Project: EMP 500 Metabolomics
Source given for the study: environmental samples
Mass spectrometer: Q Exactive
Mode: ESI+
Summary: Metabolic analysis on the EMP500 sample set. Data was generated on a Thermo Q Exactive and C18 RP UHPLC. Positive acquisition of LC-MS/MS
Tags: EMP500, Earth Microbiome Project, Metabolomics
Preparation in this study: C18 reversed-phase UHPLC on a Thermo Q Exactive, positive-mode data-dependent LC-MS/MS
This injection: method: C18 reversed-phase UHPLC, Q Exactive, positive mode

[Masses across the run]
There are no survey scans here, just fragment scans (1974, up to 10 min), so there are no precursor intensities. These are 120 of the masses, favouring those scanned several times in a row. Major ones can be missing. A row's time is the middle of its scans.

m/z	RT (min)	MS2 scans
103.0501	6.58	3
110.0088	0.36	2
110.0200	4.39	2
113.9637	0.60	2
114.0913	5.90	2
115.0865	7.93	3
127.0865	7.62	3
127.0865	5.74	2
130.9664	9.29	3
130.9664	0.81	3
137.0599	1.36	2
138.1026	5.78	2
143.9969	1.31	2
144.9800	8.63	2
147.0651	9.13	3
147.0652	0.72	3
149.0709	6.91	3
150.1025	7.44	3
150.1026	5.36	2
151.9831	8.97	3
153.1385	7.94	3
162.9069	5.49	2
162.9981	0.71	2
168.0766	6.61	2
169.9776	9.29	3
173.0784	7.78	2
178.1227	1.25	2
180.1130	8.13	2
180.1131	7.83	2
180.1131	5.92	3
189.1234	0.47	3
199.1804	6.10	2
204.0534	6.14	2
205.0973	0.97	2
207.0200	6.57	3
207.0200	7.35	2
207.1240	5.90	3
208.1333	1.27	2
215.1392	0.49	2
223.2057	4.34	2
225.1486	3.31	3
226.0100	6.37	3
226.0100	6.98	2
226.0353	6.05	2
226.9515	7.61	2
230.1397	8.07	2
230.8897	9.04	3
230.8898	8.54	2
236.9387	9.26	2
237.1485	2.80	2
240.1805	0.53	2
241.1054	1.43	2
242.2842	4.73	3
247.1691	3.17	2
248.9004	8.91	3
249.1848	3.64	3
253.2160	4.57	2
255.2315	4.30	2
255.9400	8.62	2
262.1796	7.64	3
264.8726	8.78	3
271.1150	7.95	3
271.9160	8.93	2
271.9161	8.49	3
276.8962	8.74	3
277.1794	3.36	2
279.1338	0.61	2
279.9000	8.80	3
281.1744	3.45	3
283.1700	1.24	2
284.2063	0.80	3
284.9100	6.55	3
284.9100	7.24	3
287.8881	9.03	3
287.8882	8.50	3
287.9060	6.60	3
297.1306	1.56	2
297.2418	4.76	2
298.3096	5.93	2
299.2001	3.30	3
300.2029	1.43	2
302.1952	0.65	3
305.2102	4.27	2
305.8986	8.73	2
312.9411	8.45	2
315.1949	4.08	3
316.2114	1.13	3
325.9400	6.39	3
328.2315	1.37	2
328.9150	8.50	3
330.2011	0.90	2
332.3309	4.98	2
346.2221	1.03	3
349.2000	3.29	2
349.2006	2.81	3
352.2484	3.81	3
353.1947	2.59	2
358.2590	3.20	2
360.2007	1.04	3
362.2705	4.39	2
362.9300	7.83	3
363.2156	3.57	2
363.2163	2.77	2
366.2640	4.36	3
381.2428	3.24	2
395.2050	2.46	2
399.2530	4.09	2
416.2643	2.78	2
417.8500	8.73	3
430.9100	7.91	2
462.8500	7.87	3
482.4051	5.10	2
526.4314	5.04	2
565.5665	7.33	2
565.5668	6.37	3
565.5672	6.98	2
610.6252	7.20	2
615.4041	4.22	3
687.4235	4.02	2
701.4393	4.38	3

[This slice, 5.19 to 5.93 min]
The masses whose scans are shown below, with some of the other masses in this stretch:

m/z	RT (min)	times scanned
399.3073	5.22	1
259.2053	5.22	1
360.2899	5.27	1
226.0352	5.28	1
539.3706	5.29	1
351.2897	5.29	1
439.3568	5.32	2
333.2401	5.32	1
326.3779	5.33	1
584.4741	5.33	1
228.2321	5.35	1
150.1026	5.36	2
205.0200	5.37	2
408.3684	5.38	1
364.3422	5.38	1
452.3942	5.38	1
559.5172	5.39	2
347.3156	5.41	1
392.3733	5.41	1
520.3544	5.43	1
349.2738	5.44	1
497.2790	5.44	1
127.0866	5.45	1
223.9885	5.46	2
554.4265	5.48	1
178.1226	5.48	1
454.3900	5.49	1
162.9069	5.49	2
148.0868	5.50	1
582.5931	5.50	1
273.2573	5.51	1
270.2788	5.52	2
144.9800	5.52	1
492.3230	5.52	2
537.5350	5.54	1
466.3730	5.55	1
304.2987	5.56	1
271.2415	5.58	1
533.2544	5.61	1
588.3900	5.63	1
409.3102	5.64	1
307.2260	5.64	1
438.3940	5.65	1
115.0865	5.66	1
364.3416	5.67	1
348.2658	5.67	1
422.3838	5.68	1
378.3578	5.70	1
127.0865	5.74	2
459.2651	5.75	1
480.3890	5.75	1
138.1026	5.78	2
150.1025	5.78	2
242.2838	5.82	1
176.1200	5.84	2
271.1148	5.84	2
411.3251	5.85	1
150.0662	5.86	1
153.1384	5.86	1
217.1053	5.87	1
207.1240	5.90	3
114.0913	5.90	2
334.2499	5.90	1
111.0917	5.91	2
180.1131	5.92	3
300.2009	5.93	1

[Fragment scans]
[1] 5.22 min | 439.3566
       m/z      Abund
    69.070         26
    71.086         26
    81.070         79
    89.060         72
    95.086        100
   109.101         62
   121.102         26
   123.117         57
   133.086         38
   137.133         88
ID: The ion is C30H47O2+. (p = 1.00).
Chance of each structure for C30H48O3 [M+H-H2O]+:
Betulinic Acid, C=C(C)C1CCC2(C(=O)O)CCC3(C)C(CCC4C5(C)CCC(O)C(C)(C)C5CCC43C)C12, p=28%
other, p=72%
Assigned peaks:
m/z 137.133 C10H17+
m/z 123.117 C9H15+
m/z 121.102 C9H13+
m/z 109.101 C8H13+
m/z 95.086 C7H11+
m/z 81.070 C6H9+
m/z 71.086 C5H11+
m/z 69.070 C5H9+

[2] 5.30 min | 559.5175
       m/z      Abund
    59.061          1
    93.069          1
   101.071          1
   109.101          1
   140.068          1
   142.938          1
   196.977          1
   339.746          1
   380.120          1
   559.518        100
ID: The ion is C34H68N2NaO2+. (p = 0.98). Class: Fatty Acyls. This ion alone may not settle the call.
Assigned peaks:
m/z 559.518 C34H68N2NaO2+ (precursor)
m/z 140.068 C5H11NNaO2+
m/z 109.101 C8H13+
m/z 101.071 C4H9N2O+
m/z 93.069 C7H9+
m/z 59.061 C2H7N2+

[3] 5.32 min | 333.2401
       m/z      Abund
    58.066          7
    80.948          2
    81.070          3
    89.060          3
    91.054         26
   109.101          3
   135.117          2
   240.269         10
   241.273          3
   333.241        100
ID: Best ion formula, uncertain: C21H33O3+. This scan alone may not settle the call. (p = 0.70).
Assigned peaks:
m/z 333.241 C21H33O3+ (precursor)
m/z 135.117 C10H15+ (C11H18O3 lost)
m/z 109.101 C8H13+
m/z 91.054 C7H7+
m/z 81.070 C6H9+

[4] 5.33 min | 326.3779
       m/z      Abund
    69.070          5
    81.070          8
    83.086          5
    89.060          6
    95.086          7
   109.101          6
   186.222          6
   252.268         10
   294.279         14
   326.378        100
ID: Best ion formula, uncertain: C22H48N+.

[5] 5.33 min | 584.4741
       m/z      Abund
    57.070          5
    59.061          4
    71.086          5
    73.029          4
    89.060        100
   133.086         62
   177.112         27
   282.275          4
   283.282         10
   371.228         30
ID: [M+NH4]+ of C30H62O9; a weak lead is CCCCCCCCCCCCCCOCCOCCOCCOCCOCCOCCOCCOCCO or something close to it. (p = 0.58). Class: Organooxygen compounds.
Assigned peaks:
m/z 371.228 C16H35O9+
m/z 177.112 C8H17O4+
m/z 133.086 C6H13O3+
m/z 89.060 C4H9O2+
m/z 73.029 C3H5O2+
m/z 71.086 C5H11+
m/z 57.070 C4H9+

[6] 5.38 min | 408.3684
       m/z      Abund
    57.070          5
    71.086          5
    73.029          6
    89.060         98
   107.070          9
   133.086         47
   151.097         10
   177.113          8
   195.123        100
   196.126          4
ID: [M+NH4]+ of C22H46O5; a weak lead is 2-[2-[2-(2-tetradecoxyethoxy)ethoxy]ethoxy]ethanol, CCCCCCCCCCCCCCOCCOCCOCCOCCO or something close to it. (p = 0.64). Class: Organooxygen compounds.
Assigned peaks:
m/z 195.123 C8H19O5+
m/z 151.097 C6H15O4+
m/z 107.070 C4H11O3+
m/z 73.029 C3H5O2+
m/z 71.086 C5H11+
m/z 57.070 C4H9+

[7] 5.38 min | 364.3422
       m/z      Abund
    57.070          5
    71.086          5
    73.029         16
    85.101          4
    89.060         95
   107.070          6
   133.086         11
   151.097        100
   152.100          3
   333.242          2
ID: [M+NH4]+ of C20H42O4; a weak lead is 2-[2-(2-tetradecoxyethoxy)ethoxy]ethanol, CCCCCCCCCCCCCCOCCOCCOCCO or something close to it. (p = 0.52). Class: Organooxygen compounds.
Assigned peaks:
m/z 151.097 C6H15O4+
m/z 107.070 C4H11O3+
m/z 73.029 C3H5O2+
m/z 71.086 C5H11+
m/z 57.070 C4H9+

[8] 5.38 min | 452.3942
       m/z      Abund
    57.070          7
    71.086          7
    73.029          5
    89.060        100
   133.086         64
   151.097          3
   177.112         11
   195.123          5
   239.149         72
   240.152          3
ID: [M+NH4]+ of C24H50O6; probably CCCCCCCCCCCCCCOCCOCCOCCOCCOCCO or a near isomer. (p = 0.74). Class: Organooxygen compounds.
Assigned peaks:
m/z 239.149 C10H23O6+
m/z 195.123 C8H19O5+
m/z 73.029 C3H5O2+
m/z 71.086 C5H11+
m/z 57.070 C4H9+

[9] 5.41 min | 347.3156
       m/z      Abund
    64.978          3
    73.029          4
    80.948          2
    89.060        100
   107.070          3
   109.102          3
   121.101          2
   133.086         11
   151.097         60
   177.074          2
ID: Comes out with scan 7, and the two masses fit one molecule, C20H42O4, as [M+NH4]+ there and [M+H]+ here. [M+H]+ of C20H42O4; probably 2-[2-(2-tetradecoxyethoxy)ethoxy]ethanol, CCCCCCCCCCCCCCOCCOCCOCCO or a near isomer. (p = 0.74). Class: Organooxygen compounds.
Assigned peaks:
m/z 151.097 C6H15O4+ (C14H28 lost)

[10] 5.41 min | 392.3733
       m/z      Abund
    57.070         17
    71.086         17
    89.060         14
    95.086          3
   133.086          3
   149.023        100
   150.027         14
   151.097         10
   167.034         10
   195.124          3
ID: Likely formula C22H46O4 ([M+NH4]+, ion C22H50NO4+).

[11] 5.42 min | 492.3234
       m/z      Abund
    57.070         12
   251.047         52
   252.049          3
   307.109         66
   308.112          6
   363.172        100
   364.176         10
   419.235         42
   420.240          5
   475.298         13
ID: Tentatively bis(2,4-ditert-butylphenyl) hydrogen phosphate, CC(C)(C)c1ccc(OP(=O)(O)Oc2ccc(C(C)(C)C)cc2C(C)(C)C)c(C(C)(C)C)c1 (C28H43O4P, [M+NH4]+). (p = 0.64). Class: Organic phosphoric acids and derivatives.
Chance of each structure for C28H43O4P [M+NH4]+:
bis(2,4-ditert-butylphenyl) hydrogen phosphate, CC(C)(C)c1ccc(OP(=O)(O)Oc2ccc(C(C)(C)C)cc2C(C)(C)C)c(C(C)(C)C)c1, p=64%
bis(2,6-ditert-butylphenyl) hydrogen phosphate, CC(C)(C)c1cccc(C(C)(C)C)c1OP(=O)(O)Oc1c(C(C)(C)C)cccc1C(C)(C)C, p=4%
bis(3,5-ditert-butylphenyl) hydrogen phosphate, CC(C)(C)c1cc(OP(=O)(O)Oc2cc(C(C)(C)C)cc(C(C)(C)C)c2)cc(C(C)(C)C)c1, p=3%
other, p=29%
Assigned peaks:
m/z 475.298 C28H44O4P+ (NH3 lost)
m/z 419.235 C24H36O4P+ (C4H11N lost)
m/z 363.172 C20H28O4P+ (C8H19N lost)
m/z 307.109 C16H20O4P+ (C12H27N lost)
m/z 251.047 C12H12O4P+
m/z 57.070 C4H9+

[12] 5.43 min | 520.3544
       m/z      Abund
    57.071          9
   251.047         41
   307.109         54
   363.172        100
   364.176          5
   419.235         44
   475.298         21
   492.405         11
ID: Tentatively bis(2,4-ditert-butylphenyl) ethyl phosphate, CCOP(=O)(Oc1ccc(C(C)(C)C)cc1C(C)(C)C)Oc1ccc(C(C)(C)C)cc1C(C)(C)C (C30H47O4P, [M+NH4]+). (p = 0.65).
Chance of each structure for C30H47O4P [M+NH4]+:
bis(2,4-ditert-butylphenyl) ethyl phosphate, CCOP(=O)(Oc1ccc(C(C)(C)C)cc1C(C)(C)C)Oc1ccc(C(C)(C)C)cc1C(C)(C)C, p=65%
other, p=35%
Assigned peaks:
m/z 475.298 C28H44O4P+ (C2H7N lost)
m/z 419.235 C24H36O4P+ (C6H15N lost)
m/z 363.172 C20H28O4P+ (C10H23N lost)
m/z 307.109 C16H20O4P+
m/z 251.047 C12H12O4P+
m/z 57.071 C4H9+

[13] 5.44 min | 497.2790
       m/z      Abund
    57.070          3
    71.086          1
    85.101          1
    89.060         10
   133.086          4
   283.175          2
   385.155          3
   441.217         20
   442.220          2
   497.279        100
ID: Elutes with scan 11, and the two masses fit one molecule, C28H43O4P, as [M+NH4]+ there and [M+Na]+ here. Going by this scan only: Best ion formula, uncertain: C24H41N4O5S+. This scan alone may not settle the call. (p = 0.61).
Chance of each structure for C24H40N4O5S [M+H]+:
Cc1c(C)c(S(=O)(=O)NC(N)=NCCCC(N)C(=O)OC(C)(C)C)c(C)c2c1OC(C)(C)CC2, p=31%
other, p=69%
Assigned peaks:
m/z 497.279 C24H41N4O5S+ (precursor)
m/z 441.217 C20H33N4O5S+ (C4H8 lost)
m/z 385.155 C16H25N4O5S+ (C8H16 lost)
m/z 283.175 C13H23N4O3+
m/z 85.101 C6H13+
m/z 71.086 C5H11+
m/z 57.070 C4H9+

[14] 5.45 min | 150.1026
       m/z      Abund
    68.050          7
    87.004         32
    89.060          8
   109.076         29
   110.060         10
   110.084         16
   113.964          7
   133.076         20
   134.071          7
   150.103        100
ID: The ion is C8H12N3+. (p = 0.98).
Assigned peaks:
m/z 150.103 C8H12N3+ (precursor)
m/z 134.071 C7H8N3+ (CH4 lost)
m/z 133.076 C8H9N2+ (NH3 lost)
m/z 109.076 C6H9N2+ (C2H3N lost)
m/z 68.050 C4H6N+ (C4H6N2 lost)

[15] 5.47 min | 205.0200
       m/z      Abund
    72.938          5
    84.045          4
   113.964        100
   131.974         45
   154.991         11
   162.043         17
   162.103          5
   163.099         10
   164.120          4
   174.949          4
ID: Likely inorganic or metal-containing ion. (p = 0.80)

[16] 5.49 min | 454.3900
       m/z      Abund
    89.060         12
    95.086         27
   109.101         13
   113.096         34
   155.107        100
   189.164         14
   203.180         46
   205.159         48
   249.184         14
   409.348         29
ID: Best ion formula, uncertain: C27H52NO4+. This scan alone may not settle the call. (p = 0.57).
Assigned peaks:
m/z 249.184 C16H25O2+
m/z 205.159 C14H21O+
m/z 203.180 C15H23+
m/z 189.164 C14H21+
m/z 155.107 C9H15O2+
m/z 113.096 C7H13O+
m/z 109.101 C8H13+
m/z 95.086 C7H11+

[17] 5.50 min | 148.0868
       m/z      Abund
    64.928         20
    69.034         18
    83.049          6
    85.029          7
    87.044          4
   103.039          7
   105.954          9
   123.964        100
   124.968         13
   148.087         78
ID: Best ion formula, uncertain: C8H10N3+. This scan alone may not settle the call. Much of the strong signal is not assigned to this ion.

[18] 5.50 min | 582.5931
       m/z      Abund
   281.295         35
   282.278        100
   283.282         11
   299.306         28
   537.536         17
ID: Likely formula C36H72N2O2 ([M+NH4]+, ion C36H76N3O2+). (p = 0.76).
Chance of each structure for C36H72N2O2 [M+NH4]+:
N-[2-(hexadecanoylamino)ethyl]octadecanamide, CCCCCCCCCCCCCCCCCC(=O)NCCNC(=O)CCCCCCCCCCCCCCC, p=58%
other, p=42%
Assigned peaks:
m/z 537.536 C34H69N2O2+ (C2H7N lost)
m/z 299.306 C18H39N2O+
m/z 282.278 C18H36NO+
m/z 281.295 C18H37N2+

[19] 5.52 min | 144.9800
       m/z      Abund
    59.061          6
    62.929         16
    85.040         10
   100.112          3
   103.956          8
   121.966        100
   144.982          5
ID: Likely inorganic or metal-containing ion. This scan alone may not settle the call. (p = 0.78)

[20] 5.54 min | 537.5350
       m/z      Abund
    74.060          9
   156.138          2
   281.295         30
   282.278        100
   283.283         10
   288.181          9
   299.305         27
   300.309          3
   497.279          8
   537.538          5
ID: [M+H]+ of C34H68N2O2; a weak lead is N-[2-(hexadecanoylamino)ethyl]hexadecanamide, CCCCCCCCCCCCCCCC(=O)NCCNC(=O)CCCCCCCCCCCCCCC or something close to it. (p = 0.67). Class: Fatty Acyls.
Assigned peaks:
m/z 537.538 C34H69N2O2+ (precursor)
m/z 299.305 C18H39N2O+
m/z 282.278 C18H36NO+
m/z 281.295 C18H37N2+
m/z 74.060 C3H8NO+

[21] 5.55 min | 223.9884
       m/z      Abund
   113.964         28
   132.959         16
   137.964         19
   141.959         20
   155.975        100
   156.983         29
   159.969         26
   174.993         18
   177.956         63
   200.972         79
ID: Likely inorganic or metal-containing ion. (p = 0.80)

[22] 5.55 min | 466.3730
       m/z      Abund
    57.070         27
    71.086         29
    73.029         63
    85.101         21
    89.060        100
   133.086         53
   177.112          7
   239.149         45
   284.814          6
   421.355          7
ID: Likely formula C24H48O7 ([M+NH4]+, ion C24H52NO7+). This scan alone may not settle the call. (p = 0.84).
Chance of each structure for C24H48O7 [M+NH4]+:
CCCCCCCCCCCCCOCCOCCOCCOCCOCC(=O)OC, p=45%
CCCCCCCCCCCCCOCCOCCOCCOCCOCCC(=O)O, p=14%
other, p=41%
Assigned peaks:
m/z 421.355 C23H49O6+ (CH3NO lost)
m/z 239.149 C10H23O6+
m/z 85.101 C6H13+
m/z 73.029 C3H5O2+
m/z 71.086 C5H11+
m/z 57.070 C4H9+

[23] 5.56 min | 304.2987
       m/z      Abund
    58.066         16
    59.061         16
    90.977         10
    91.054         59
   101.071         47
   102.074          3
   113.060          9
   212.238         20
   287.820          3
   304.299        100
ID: [M]+ of C21H38N; probably Benzododecinium, CCCCCCCCCCCC[N+](C)(C)Cc1ccccc1 or a near isomer. (p = 0.73). Class: Benzene and substituted derivatives.
Assigned peaks:
m/z 304.299 C21H38N+ (precursor)
m/z 212.238 C14H30N+ (C7H8 lost)
m/z 91.054 C7H7+
m/z 58.066 C3H8N+

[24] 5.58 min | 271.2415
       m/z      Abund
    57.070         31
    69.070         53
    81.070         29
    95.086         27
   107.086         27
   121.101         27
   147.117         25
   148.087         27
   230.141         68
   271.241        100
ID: Best ion formula, uncertain: C20H31+. (p = 0.78).
Assigned peaks:
m/z 271.241 C20H31+ (precursor)
m/z 147.117 C11H15+ (C9H16 lost)
m/z 121.101 C9H13+ (C11H18 lost)
m/z 107.086 C8H11+ (C12H20 lost)
m/z 95.086 C7H11+ (C13H20 lost)
m/z 81.070 C6H9+ (C14H22 lost)
m/z 69.070 C5H9+
m/z 57.070 C4H9+

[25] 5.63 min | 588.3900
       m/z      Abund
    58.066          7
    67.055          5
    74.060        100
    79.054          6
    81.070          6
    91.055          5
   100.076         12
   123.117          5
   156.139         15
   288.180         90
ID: Best ion formula, uncertain: C34H54NO7+. (p = 0.76).
Assigned peaks:
m/z 288.180 C14H26NO5+
m/z 156.139 C9H18NO+
m/z 123.117 C9H15+
m/z 100.076 C5H10NO+
m/z 91.055 C7H7+
m/z 81.070 C6H9+
m/z 79.054 C6H7+
m/z 74.060 C3H8NO+
m/z 67.055 C5H7+
m/z 58.066 C3H8N+

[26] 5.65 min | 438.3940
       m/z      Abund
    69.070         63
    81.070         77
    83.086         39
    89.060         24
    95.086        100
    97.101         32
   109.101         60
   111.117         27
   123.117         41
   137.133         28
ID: Likely formula C27H48O3 ([M+NH4]+, ion C27H52NO3+). (p = 0.96).
Assigned peaks:
m/z 137.133 C10H17+
m/z 123.117 C9H15+
m/z 111.117 C8H15+
m/z 109.101 C8H13+
m/z 97.101 C7H13+
m/z 95.086 C7H11+
m/z 83.086 C6H11+
m/z 81.070 C6H9+
m/z 69.070 C5H9+

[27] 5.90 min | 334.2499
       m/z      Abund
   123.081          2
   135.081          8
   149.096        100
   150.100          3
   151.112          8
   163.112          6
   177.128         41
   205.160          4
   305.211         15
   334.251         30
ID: By mass alone: 163.112 C11H15O+, 151.112 C10H15O+, 135.081 C9H11O+. Ranked ion formulas (unconfirmed): C19H32N3O2+ 0.19.

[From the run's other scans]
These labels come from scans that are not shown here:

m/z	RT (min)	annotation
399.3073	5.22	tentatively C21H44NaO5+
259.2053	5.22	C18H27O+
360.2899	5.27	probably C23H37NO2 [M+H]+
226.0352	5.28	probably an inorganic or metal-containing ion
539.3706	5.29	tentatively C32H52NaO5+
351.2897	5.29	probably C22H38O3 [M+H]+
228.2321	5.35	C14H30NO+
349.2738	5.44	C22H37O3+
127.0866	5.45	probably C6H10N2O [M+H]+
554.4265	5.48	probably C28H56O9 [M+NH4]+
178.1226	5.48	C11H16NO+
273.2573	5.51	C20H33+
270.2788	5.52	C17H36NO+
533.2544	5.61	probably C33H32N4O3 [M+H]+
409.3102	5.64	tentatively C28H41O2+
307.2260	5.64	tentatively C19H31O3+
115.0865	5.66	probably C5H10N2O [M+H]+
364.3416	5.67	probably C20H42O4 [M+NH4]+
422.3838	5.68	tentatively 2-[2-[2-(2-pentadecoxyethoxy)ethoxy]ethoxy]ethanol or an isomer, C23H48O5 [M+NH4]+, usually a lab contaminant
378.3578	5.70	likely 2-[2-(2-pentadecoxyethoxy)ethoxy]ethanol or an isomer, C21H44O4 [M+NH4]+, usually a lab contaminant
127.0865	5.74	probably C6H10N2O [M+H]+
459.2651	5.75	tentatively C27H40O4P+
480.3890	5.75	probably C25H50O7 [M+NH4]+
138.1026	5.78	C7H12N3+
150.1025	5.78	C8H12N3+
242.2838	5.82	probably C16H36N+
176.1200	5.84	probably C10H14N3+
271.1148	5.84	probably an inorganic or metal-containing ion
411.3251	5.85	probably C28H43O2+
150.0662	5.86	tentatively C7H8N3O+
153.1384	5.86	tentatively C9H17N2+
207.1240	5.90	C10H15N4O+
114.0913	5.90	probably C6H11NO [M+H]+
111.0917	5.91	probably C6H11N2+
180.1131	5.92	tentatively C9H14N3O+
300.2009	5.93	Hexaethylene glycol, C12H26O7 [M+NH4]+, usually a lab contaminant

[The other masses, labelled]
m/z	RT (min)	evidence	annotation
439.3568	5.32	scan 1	C30H47O2+
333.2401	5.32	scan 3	tentatively C21H33O3+
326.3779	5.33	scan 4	tentatively C22H48N+
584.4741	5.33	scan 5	tentatively CCCCCCCCCCCCCCOCCOCCOCCOCCOCCOCCOCCOCCO or an isomer, C30H62O9 [M+NH4]+, usually a lab contaminant
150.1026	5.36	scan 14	C8H12N3+
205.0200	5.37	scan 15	probably an inorganic or metal-containing ion
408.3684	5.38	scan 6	tentatively 2-[2-[2-(2-tetradecoxyethoxy)ethoxy]ethoxy]ethanol or an isomer, C22H46O5 [M+NH4]+, usually a lab contaminant
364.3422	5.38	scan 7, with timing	probably [M+NH4]+ of the molecule that gives 347.3156 (likely 2-[2-(2-tetradecoxyethoxy)ethoxy]ethanol or an isomer), usually a lab contaminant
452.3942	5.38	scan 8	likely CCCCCCCCCCCCCCOCCOCCOCCOCCOCCO or an isomer, C24H50O6 [M+NH4]+, usually a lab contaminant
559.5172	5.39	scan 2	probably C34H68N2NaO2+
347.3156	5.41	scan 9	likely 2-[2-(2-tetradecoxyethoxy)ethoxy]ethanol or an isomer, C20H42O4 [M+H]+, usually a lab contaminant
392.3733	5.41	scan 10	probably C22H46O4 [M+NH4]+
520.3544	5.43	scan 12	tentatively bis(2,4-ditert-butylphenyl) ethyl phosphate, C30H47O4P [M+NH4]+, usually a lab contaminant
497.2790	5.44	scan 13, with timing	tentatively C24H41N4O5S+, though it may just be [M+Na]+ of the molecule that gives 492.3230 (C28H43O4P), usually a lab contaminant
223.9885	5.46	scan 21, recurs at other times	probably an inorganic or metal-containing ion (perhaps background, or a peak's tail)
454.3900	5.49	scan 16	tentatively C27H52NO4+
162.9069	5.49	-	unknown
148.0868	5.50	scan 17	tentatively C8H10N3+ (the spectrum may be mixed)
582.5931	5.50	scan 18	probably C36H72N2O2 [M+NH4]+
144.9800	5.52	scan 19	probably an inorganic or metal-containing ion
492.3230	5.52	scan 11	tentatively bis(2,4-ditert-butylphenyl) hydrogen phosphate, C28H43O4P [M+NH4]+, usually a lab contaminant
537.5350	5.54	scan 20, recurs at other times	tentatively N-[2-(hexadecanoylamino)ethyl]hexadecanamide or an isomer, C34H68N2O2 [M+H]+, usually a lab contaminant (perhaps background, or a peak's tail)
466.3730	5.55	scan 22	probably C24H48O7 [M+NH4]+
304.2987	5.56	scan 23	likely Benzododecinium or an isomer, C21H38N [M]+, usually a lab contaminant
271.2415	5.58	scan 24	tentatively C20H31+
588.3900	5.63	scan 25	tentatively C34H54NO7+
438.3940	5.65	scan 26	probably C27H48O3 [M+NH4]+
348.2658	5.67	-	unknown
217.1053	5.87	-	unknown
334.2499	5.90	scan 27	unknown

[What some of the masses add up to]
- At 5.41 min, 2 masses probably come from one molecule, likely 2-[2-(2-tetradecoxyethoxy)ethoxy]ethanol or an isomer (C20H42O4), usually a lab contaminant: 347.3156 [M+H]+ and 364.3422 [M+NH4]+.